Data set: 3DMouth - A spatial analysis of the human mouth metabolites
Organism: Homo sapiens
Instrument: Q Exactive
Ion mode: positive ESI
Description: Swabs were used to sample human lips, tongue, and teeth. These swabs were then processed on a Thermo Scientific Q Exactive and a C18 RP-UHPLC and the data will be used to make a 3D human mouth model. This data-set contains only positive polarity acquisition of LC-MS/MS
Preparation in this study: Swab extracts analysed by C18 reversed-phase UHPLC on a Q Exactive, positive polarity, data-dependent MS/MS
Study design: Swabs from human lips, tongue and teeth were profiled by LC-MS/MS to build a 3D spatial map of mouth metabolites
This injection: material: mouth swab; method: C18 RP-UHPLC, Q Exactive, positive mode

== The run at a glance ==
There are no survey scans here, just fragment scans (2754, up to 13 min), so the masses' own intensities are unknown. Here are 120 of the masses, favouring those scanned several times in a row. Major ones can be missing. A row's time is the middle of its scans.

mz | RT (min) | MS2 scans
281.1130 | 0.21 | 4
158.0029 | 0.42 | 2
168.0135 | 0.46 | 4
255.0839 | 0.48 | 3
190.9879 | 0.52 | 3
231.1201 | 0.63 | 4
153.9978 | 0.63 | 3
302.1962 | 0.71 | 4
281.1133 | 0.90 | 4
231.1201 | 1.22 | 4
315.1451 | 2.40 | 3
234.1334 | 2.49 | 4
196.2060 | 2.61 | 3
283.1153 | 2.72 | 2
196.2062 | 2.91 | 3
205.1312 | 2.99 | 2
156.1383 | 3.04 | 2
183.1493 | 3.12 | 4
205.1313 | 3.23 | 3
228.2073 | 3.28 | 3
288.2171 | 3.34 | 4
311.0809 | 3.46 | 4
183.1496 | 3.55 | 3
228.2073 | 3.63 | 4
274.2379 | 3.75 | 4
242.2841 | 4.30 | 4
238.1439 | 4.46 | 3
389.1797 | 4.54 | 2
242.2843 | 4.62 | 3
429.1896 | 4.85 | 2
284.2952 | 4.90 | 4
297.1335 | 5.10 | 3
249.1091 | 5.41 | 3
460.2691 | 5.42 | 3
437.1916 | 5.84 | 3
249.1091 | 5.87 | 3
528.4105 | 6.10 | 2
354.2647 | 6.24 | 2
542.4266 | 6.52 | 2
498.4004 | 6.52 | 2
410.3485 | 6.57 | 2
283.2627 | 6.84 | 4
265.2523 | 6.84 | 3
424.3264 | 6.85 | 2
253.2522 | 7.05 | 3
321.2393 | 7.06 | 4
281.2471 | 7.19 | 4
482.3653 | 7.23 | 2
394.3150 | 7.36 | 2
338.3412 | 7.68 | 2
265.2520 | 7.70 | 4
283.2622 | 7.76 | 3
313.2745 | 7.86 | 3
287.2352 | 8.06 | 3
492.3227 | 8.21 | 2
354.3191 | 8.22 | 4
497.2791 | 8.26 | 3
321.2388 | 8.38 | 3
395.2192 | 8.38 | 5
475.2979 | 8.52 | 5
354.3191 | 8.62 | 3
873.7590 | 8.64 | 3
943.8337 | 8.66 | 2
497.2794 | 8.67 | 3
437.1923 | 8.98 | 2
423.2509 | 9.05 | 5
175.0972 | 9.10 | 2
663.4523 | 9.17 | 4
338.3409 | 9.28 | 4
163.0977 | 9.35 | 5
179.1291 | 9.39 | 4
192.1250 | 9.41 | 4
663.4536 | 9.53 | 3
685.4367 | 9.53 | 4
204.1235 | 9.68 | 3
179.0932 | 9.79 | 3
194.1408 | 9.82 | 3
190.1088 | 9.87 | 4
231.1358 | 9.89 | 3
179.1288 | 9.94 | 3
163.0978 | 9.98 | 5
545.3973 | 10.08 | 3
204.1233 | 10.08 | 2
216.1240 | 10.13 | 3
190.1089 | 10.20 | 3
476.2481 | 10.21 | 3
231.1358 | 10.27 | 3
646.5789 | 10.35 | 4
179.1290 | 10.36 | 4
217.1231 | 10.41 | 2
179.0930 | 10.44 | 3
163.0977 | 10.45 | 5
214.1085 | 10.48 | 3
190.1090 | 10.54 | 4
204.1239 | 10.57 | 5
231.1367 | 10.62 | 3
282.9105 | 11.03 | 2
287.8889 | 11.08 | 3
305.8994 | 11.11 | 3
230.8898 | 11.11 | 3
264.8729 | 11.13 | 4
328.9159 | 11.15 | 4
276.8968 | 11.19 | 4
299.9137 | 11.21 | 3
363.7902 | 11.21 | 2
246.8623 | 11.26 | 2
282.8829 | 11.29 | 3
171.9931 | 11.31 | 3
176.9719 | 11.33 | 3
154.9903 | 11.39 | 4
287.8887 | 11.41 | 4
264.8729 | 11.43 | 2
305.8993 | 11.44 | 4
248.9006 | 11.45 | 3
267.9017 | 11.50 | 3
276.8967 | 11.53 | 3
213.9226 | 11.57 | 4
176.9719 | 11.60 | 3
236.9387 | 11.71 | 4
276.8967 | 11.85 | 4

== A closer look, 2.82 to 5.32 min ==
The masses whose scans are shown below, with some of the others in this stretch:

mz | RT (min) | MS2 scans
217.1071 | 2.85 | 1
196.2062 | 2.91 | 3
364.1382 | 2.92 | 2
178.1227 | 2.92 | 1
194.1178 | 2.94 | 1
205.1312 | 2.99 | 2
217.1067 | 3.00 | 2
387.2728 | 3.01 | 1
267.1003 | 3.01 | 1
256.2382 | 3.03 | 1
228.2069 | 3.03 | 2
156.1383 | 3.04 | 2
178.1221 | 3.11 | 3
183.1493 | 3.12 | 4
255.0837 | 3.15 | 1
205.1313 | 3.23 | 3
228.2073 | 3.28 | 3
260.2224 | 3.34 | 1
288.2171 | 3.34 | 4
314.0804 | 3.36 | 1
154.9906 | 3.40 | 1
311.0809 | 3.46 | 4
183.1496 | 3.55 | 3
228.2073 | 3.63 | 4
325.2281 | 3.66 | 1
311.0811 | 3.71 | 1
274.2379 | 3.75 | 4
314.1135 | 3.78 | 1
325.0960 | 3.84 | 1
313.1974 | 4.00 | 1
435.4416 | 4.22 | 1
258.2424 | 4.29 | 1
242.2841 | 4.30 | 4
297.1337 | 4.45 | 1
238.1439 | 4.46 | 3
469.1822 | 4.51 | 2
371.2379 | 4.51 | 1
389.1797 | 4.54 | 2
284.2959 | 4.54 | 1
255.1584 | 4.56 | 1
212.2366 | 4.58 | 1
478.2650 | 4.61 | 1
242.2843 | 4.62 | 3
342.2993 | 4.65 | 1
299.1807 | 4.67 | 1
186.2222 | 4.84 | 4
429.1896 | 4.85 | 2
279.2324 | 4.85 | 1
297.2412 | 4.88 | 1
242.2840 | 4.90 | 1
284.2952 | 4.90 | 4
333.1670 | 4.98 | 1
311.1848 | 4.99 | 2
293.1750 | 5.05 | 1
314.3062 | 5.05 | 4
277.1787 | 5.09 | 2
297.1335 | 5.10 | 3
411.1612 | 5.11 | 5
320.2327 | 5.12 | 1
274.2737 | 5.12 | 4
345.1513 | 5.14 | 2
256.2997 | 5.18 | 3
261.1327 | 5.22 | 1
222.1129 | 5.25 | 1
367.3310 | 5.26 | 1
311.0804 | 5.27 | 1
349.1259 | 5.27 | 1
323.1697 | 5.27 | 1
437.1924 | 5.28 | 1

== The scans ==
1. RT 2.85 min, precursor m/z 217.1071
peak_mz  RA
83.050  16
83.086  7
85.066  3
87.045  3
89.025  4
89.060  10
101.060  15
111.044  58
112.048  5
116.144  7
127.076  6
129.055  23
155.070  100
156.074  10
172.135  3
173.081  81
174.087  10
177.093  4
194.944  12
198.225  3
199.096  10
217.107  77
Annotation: Composition C10H17O5+; not identified further.
Peak formulas, by exact mass: 83.050: C5H7O+ | 83.086: C6H11+ | 89.060: C4H9O2+ | 101.060: C5H9O2+ | 111.044: C6H7O2+ | 127.076: C7H11O2+ loss of C3H6O3 | 129.055: C6H9O3+ loss of C4H8O2 | 155.070: C8H11O3+ loss of C2H6O2 | 173.081: C8H13O4+ loss of C2H4O | 199.096: C10H15O4+ loss of H2O | 217.107: C10H17O5+ precursor

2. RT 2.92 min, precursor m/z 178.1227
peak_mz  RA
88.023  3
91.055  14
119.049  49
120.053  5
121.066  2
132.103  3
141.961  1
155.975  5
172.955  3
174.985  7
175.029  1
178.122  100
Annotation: Composition C11H16NO+; not identified further.
Peak formulas, by exact mass: 91.055: C7H7+ loss of C4H9NO | 119.049: C8H7O+ loss of C3H9N | 178.122: C11H16NO+ precursor

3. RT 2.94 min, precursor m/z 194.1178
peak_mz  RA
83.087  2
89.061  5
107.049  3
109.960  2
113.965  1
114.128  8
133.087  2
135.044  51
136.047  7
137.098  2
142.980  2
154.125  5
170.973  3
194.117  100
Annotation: Composition C11H16NO2+; not identified further.
Peak formulas, by exact mass: 83.087: C6H11+ | 107.049: C7H7O+ loss of C4H9NO | 135.044: C8H7O2+ loss of C3H9N | 137.098: C9H13O+ loss of C2H3NO | 194.117: C11H16NO2+ precursor

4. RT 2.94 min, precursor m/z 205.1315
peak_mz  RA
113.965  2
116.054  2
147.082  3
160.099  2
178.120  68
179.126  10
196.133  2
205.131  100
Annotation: Composition C10H18N2NaO+; not identified further.
Peak formulas, by exact mass: 178.120: C9H17NNaO+ loss of HCN | 205.131: C10H18N2NaO+ precursor

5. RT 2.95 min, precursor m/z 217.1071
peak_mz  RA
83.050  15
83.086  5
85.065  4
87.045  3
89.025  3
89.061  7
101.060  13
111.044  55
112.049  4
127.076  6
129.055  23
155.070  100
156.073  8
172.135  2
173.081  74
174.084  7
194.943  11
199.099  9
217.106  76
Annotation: Composition C10H17O5+; not identified further.
Peak formulas, by exact mass: 83.050: C5H7O+ | 83.086: C6H11+ | 85.065: C5H9O+ | 89.061: C4H9O2+ | 101.060: C5H9O2+ | 111.044: C6H7O2+ | 127.076: C7H11O2+ loss of C3H6O3 | 129.055: C6H9O3+ loss of C4H8O2 | 155.070: C8H11O3+ loss of C2H6O2 | 173.081: C8H13O4+ loss of C2H4O | 217.106: C10H17O5+ precursor

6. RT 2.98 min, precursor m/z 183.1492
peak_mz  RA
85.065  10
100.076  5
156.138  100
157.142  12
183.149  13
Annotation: C10H19N2O+; most likely C10H18N2O as [M+H]+. No structure assigned.
Peak formulas, by exact mass: 85.065: C5H9O+ loss of C5H10N2 | 100.076: C5H10NO+ loss of C5H9N | 156.138: C9H18NO+ loss of HCN | 183.149: C10H19N2O+ precursor

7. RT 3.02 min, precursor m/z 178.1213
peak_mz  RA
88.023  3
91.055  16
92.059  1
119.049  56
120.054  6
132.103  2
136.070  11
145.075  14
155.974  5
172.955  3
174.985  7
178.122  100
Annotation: Composition C11H16NO+; not identified further.
Peak formulas, by exact mass: 91.055: C7H7+ loss of C4H9NO | 119.049: C8H7O+ loss of C3H9N | 178.122: C11H16NO+ precursor

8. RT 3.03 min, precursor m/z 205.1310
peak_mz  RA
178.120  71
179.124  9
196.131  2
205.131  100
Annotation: Composition C10H18N2NaO+; not identified further.
Peak formulas, by exact mass: 178.120: C9H17NNaO+ loss of HCN | 205.131: C10H18N2NaO+ precursor

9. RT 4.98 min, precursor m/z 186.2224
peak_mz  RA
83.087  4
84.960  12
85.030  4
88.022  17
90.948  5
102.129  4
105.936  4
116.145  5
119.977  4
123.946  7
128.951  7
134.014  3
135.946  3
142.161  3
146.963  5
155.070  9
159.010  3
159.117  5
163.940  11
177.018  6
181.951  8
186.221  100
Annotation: Composition C12H28N+; not identified further. Possibly formed in the source.

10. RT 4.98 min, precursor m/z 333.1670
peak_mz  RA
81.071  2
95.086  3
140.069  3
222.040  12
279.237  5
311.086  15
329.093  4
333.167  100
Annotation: Best ion formula, uncertain: C17H26NaO5+. Another ion of the same compound would help confirm this.

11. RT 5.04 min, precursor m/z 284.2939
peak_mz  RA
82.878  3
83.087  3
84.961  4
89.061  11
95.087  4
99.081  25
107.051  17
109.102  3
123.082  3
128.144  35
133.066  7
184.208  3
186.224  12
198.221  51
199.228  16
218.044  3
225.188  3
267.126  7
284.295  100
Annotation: C18H38NO+; most likely C18H37NO as [M+H]+. No structure assigned.
Peak formulas, by exact mass: 83.087: C6H11+ | 95.087: C7H11+ | 99.081: C6H11O+ | 109.102: C8H13+ | 128.144: C8H18N+ | 184.208: C12H26N+ | 186.224: C12H28N+ loss of C6H10O | 198.221: C13H28N+ loss of C5H10O | 284.295: C18H38NO+ precursor

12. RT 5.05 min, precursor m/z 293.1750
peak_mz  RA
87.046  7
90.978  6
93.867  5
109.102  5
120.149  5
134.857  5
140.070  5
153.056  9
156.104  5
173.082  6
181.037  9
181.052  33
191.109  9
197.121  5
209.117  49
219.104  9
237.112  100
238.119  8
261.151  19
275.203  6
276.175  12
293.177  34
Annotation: Best ion formula, uncertain: C17H25O4+.
Peak formulas, by exact mass: 87.046: C4H7O2+ | 109.102: C8H13+ | 153.056: C8H9O3+ | 173.082: C8H13O4+ | 191.109: C12H15O2+ | 209.117: C12H17O3+ loss of C5H8O | 219.104: C13H15O3+ loss of C4H10O | 237.112: C13H17O4+ loss of C4H8 | 261.151: C16H21O3+ loss of CH4O | 293.177: C17H25O4+ precursor

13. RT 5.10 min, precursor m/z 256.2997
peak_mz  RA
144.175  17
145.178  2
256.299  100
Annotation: Composition C17H38N+; not identified further. Likely class: Organonitrogen compounds.
Peak formulas, by exact mass: 144.175: C9H22N+ | 256.299: C17H38N+ precursor

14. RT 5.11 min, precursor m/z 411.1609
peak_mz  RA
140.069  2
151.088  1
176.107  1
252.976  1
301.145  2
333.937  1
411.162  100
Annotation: Composition C18H28NaO9+; not identified further. Another ion of the same compound would help confirm this.

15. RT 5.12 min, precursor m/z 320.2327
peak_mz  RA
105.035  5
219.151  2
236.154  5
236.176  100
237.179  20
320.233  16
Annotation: Formula candidates: C18H30N3O2+ 0.48.

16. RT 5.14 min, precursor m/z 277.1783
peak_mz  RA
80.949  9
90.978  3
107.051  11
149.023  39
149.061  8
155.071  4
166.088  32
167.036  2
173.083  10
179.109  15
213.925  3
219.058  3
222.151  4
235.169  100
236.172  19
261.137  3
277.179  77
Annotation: Best ion formula, uncertain: C17H25O3+.
Peak formulas, by exact mass: 107.051: C7H7O+ | 149.023: C8H5O3+ | 149.061: C9H9O2+ | 179.109: C11H15O2+ loss of C6H10O | 235.169: C15H23O2+ loss of C2H2O | 277.179: C17H25O3+ precursor

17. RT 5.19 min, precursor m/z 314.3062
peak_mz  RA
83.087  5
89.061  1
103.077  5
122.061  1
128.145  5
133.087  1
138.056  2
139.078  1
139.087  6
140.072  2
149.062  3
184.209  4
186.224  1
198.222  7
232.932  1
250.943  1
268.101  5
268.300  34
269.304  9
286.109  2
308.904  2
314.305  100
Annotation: Best ion formula, uncertain: C19H40NO2+. This scan alone may not settle the call.
Peak formulas, by exact mass: 83.087: C6H11+ | 103.077: C5H11O2+ | 128.145: C8H18N+ | 198.222: C13H28N+ | 268.300: C18H38N+ loss of CH2O2 | 314.305: C19H40NO2+ precursor

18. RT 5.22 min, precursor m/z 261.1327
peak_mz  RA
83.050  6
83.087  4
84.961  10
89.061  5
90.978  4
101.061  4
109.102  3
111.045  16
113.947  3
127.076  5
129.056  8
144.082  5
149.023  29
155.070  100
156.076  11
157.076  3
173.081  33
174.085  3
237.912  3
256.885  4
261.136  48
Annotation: Reads as magnesium adduct ion (MgC12H19N3O2+).

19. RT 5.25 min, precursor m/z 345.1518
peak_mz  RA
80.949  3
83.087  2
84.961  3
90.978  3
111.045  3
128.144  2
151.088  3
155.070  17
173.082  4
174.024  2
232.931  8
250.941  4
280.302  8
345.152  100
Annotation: Composition C14H26NaO8+; not identified further. Another ion of the same compound would help confirm this.

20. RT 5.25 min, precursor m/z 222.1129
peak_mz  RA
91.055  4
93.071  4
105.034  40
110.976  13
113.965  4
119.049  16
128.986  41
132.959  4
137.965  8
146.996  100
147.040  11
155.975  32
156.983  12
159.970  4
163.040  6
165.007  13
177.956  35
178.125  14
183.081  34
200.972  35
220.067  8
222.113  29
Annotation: Best ion formula, uncertain: C12H16NO3+. Some main peaks are unassigned, so the spectrum may be mixed.

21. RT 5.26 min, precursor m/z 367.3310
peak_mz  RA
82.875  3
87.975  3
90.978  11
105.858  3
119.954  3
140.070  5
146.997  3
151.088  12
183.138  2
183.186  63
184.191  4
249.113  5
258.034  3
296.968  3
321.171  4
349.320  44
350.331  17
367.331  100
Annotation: [M+H]+ of C22H42N2O2; best candidate, uncertain: 1,13-diazacyclotetracosane-2,14-dione, O=C1CCCCCCCCCCNC(=O)CCCCCCCCCCN1.
Peak formulas, by exact mass: 151.088: C8H11N2O+ | 183.186: C11H23N2+ | 349.320: C22H41N2O+ loss of H2O | 367.331: C22H43N2O2+ precursor
Possible structures for C22H42N2O2 [M+H]+ (probability): 1,13-diazacyclotetracosane-2,14-dione, O=C1CCCCCCCCCCNC(=O)CCCCCCCCCCN1 53% | none of these 47%

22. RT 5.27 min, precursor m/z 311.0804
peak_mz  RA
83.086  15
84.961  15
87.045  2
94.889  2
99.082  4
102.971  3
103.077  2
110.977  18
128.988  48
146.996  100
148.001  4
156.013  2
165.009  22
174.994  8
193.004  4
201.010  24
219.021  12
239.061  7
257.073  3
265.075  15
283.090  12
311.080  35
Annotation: Formula candidates: C12H15N4O4S+ 0.44; C11H21O6P2+ 0.21. Precursor loses CH2O2 to 265.075. Small ions: 83.086 C6H11+.

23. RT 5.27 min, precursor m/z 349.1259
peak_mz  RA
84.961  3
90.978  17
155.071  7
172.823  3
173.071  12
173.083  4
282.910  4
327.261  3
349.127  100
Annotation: Best ion formula, uncertain: C16H22NaO7+. Another ion of the same compound would help confirm this.
Peak formulas, by exact mass: 90.978: C3NaO2+ | 155.071: C8H11O3+ | 173.083: C8H13O4+ | 349.127: C16H22NaO7+ precursor

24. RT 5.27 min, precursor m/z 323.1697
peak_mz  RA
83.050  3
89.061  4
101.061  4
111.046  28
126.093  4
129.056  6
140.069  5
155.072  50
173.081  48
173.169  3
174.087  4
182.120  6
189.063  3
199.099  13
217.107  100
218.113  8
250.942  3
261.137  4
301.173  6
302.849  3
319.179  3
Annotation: [M+H]+ of C14H26O8, probably bis[2-(2-hydroxyethoxy)ethyl] hexanedioate, O=C(CCCCC(=O)OCCOCCO)OCCOCCO. Likely class: Fatty Acyls.
Peak formulas, by exact mass: 101.061: C5H9O2+ | 111.046: C6H7O2+ | 129.056: C6H9O3+ | 155.072: C8H11O3+ | 173.081: C8H13O4+ | 217.107: C10H17O5+ (piece *C(=O)CCCCC(=O)OCCOCCO) | 261.137: C12H21O6+ (piece *CCOC(=O)CCCCC(=O)OCCOCCO)
Possible structures for C14H26O8 [M+H]+ (probability): bis[2-(2-hydroxyethoxy)ethyl] hexanedioate, O=C(CCCCC(=O)OCCOCCO)OCCOCCO 73% | none of these 27%

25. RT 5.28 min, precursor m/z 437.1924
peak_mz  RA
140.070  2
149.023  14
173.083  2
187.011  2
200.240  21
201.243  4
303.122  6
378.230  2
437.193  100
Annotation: Best ion formula, uncertain: C24H30NaO6+. This scan alone may not settle the call.

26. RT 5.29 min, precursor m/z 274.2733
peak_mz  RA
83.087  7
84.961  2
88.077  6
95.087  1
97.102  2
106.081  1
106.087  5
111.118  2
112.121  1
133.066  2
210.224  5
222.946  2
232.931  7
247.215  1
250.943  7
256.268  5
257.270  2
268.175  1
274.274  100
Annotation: Best ion formula, uncertain: C16H36NO2+. This scan alone may not settle the call.

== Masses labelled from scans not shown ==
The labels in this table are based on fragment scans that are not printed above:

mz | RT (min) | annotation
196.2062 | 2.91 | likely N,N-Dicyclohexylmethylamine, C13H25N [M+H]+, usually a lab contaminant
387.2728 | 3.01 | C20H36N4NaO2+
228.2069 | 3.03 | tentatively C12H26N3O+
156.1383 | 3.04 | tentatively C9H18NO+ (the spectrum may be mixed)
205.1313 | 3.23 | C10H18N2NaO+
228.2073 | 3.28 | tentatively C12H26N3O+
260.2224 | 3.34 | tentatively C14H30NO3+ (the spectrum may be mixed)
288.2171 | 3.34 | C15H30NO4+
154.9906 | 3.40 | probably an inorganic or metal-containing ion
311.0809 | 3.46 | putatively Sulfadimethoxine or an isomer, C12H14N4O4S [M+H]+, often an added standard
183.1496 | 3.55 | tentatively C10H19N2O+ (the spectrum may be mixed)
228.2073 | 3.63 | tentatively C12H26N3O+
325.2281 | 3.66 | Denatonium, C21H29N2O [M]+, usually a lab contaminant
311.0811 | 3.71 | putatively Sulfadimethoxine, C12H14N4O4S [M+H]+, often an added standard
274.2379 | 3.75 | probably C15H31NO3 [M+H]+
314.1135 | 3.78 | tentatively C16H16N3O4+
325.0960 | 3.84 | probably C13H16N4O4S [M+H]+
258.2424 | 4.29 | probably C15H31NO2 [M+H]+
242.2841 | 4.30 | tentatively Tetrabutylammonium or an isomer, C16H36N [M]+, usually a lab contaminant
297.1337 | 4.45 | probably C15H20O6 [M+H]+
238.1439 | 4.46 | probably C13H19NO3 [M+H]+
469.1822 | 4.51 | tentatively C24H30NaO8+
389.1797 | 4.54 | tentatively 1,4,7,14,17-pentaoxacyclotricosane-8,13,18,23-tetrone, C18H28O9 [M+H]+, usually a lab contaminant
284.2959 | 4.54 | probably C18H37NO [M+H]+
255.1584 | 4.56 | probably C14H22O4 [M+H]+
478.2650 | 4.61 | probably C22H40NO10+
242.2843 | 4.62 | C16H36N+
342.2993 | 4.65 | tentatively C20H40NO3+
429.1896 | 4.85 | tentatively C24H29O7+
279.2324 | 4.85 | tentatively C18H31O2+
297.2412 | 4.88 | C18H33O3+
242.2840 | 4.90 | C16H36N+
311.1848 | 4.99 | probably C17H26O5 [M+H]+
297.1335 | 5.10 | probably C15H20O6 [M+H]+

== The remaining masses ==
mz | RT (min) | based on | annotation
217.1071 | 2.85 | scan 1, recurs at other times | C10H17O5+ (perhaps background, or a peak's tail)
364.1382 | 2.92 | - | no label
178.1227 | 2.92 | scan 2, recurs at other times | C11H16NO+ (perhaps background, or a peak's tail)
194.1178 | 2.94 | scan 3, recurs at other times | C11H16NO2+ (perhaps background, or a peak's tail)
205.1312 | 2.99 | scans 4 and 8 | C10H18N2NaO+
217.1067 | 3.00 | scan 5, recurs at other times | C10H17O5+ (perhaps background, or a peak's tail)
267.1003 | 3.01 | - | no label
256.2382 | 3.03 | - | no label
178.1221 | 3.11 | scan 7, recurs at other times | C11H16NO+ (perhaps background, or a peak's tail)
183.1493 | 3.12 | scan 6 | probably C10H18N2O [M+H]+
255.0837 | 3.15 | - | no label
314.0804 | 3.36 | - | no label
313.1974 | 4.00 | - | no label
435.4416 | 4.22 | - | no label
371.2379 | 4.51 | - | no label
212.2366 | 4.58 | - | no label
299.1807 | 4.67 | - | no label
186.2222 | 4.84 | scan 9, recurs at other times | probably C12H28N+ (perhaps background, or a peak's tail)
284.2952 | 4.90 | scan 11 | probably C18H37NO [M+H]+
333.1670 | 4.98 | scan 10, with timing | probably [M+Na]+ of the molecule that gives 311.1848 (C17H26O5)
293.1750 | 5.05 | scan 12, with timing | probably [M+H-H2O]+ of the molecule that gives 311.1848 (C17H26O5)
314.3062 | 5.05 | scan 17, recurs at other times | tentatively C19H40NO2+ (perhaps background, or a peak's tail)
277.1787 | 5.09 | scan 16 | tentatively C17H25O3+
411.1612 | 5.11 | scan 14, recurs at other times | probably C18H28NaO9+ (perhaps background, or a peak's tail)
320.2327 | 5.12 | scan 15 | no label
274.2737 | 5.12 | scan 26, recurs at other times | tentatively C16H36NO2+ (perhaps background, or a peak's tail)
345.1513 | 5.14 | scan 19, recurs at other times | probably C14H26NaO8+ (perhaps background, or a peak's tail)
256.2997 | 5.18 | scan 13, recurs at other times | C17H38N+ (perhaps background, or a peak's tail)
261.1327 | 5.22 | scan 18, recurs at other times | probably a magnesium adduct ion (perhaps background, or a peak's tail)
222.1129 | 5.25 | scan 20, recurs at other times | tentatively C12H16NO3+ (the spectrum may be mixed) (perhaps background, or a peak's tail)
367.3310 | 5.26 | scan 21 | tentatively 1,13-diazacyclotetracosane-2,14-dione, C22H42N2O2 [M+H]+, usually a lab contaminant
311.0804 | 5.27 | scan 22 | no label
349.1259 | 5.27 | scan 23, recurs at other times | tentatively C16H22NaO7+ (perhaps background, or a peak's tail)
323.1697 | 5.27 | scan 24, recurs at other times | likely bis[2-(2-hydroxyethoxy)ethyl] hexanedioate, C14H26O8 [M+H]+, usually a lab contaminant (perhaps background, or a peak's tail)
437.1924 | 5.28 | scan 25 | tentatively C24H30NaO6+

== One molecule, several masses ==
- At 4.99 min, 3 masses probably come from one molecule, C17H26O5: 311.1848 [M+H]+, 333.1670 [M+Na]+ and 293.1750 [M+H-H2O]+.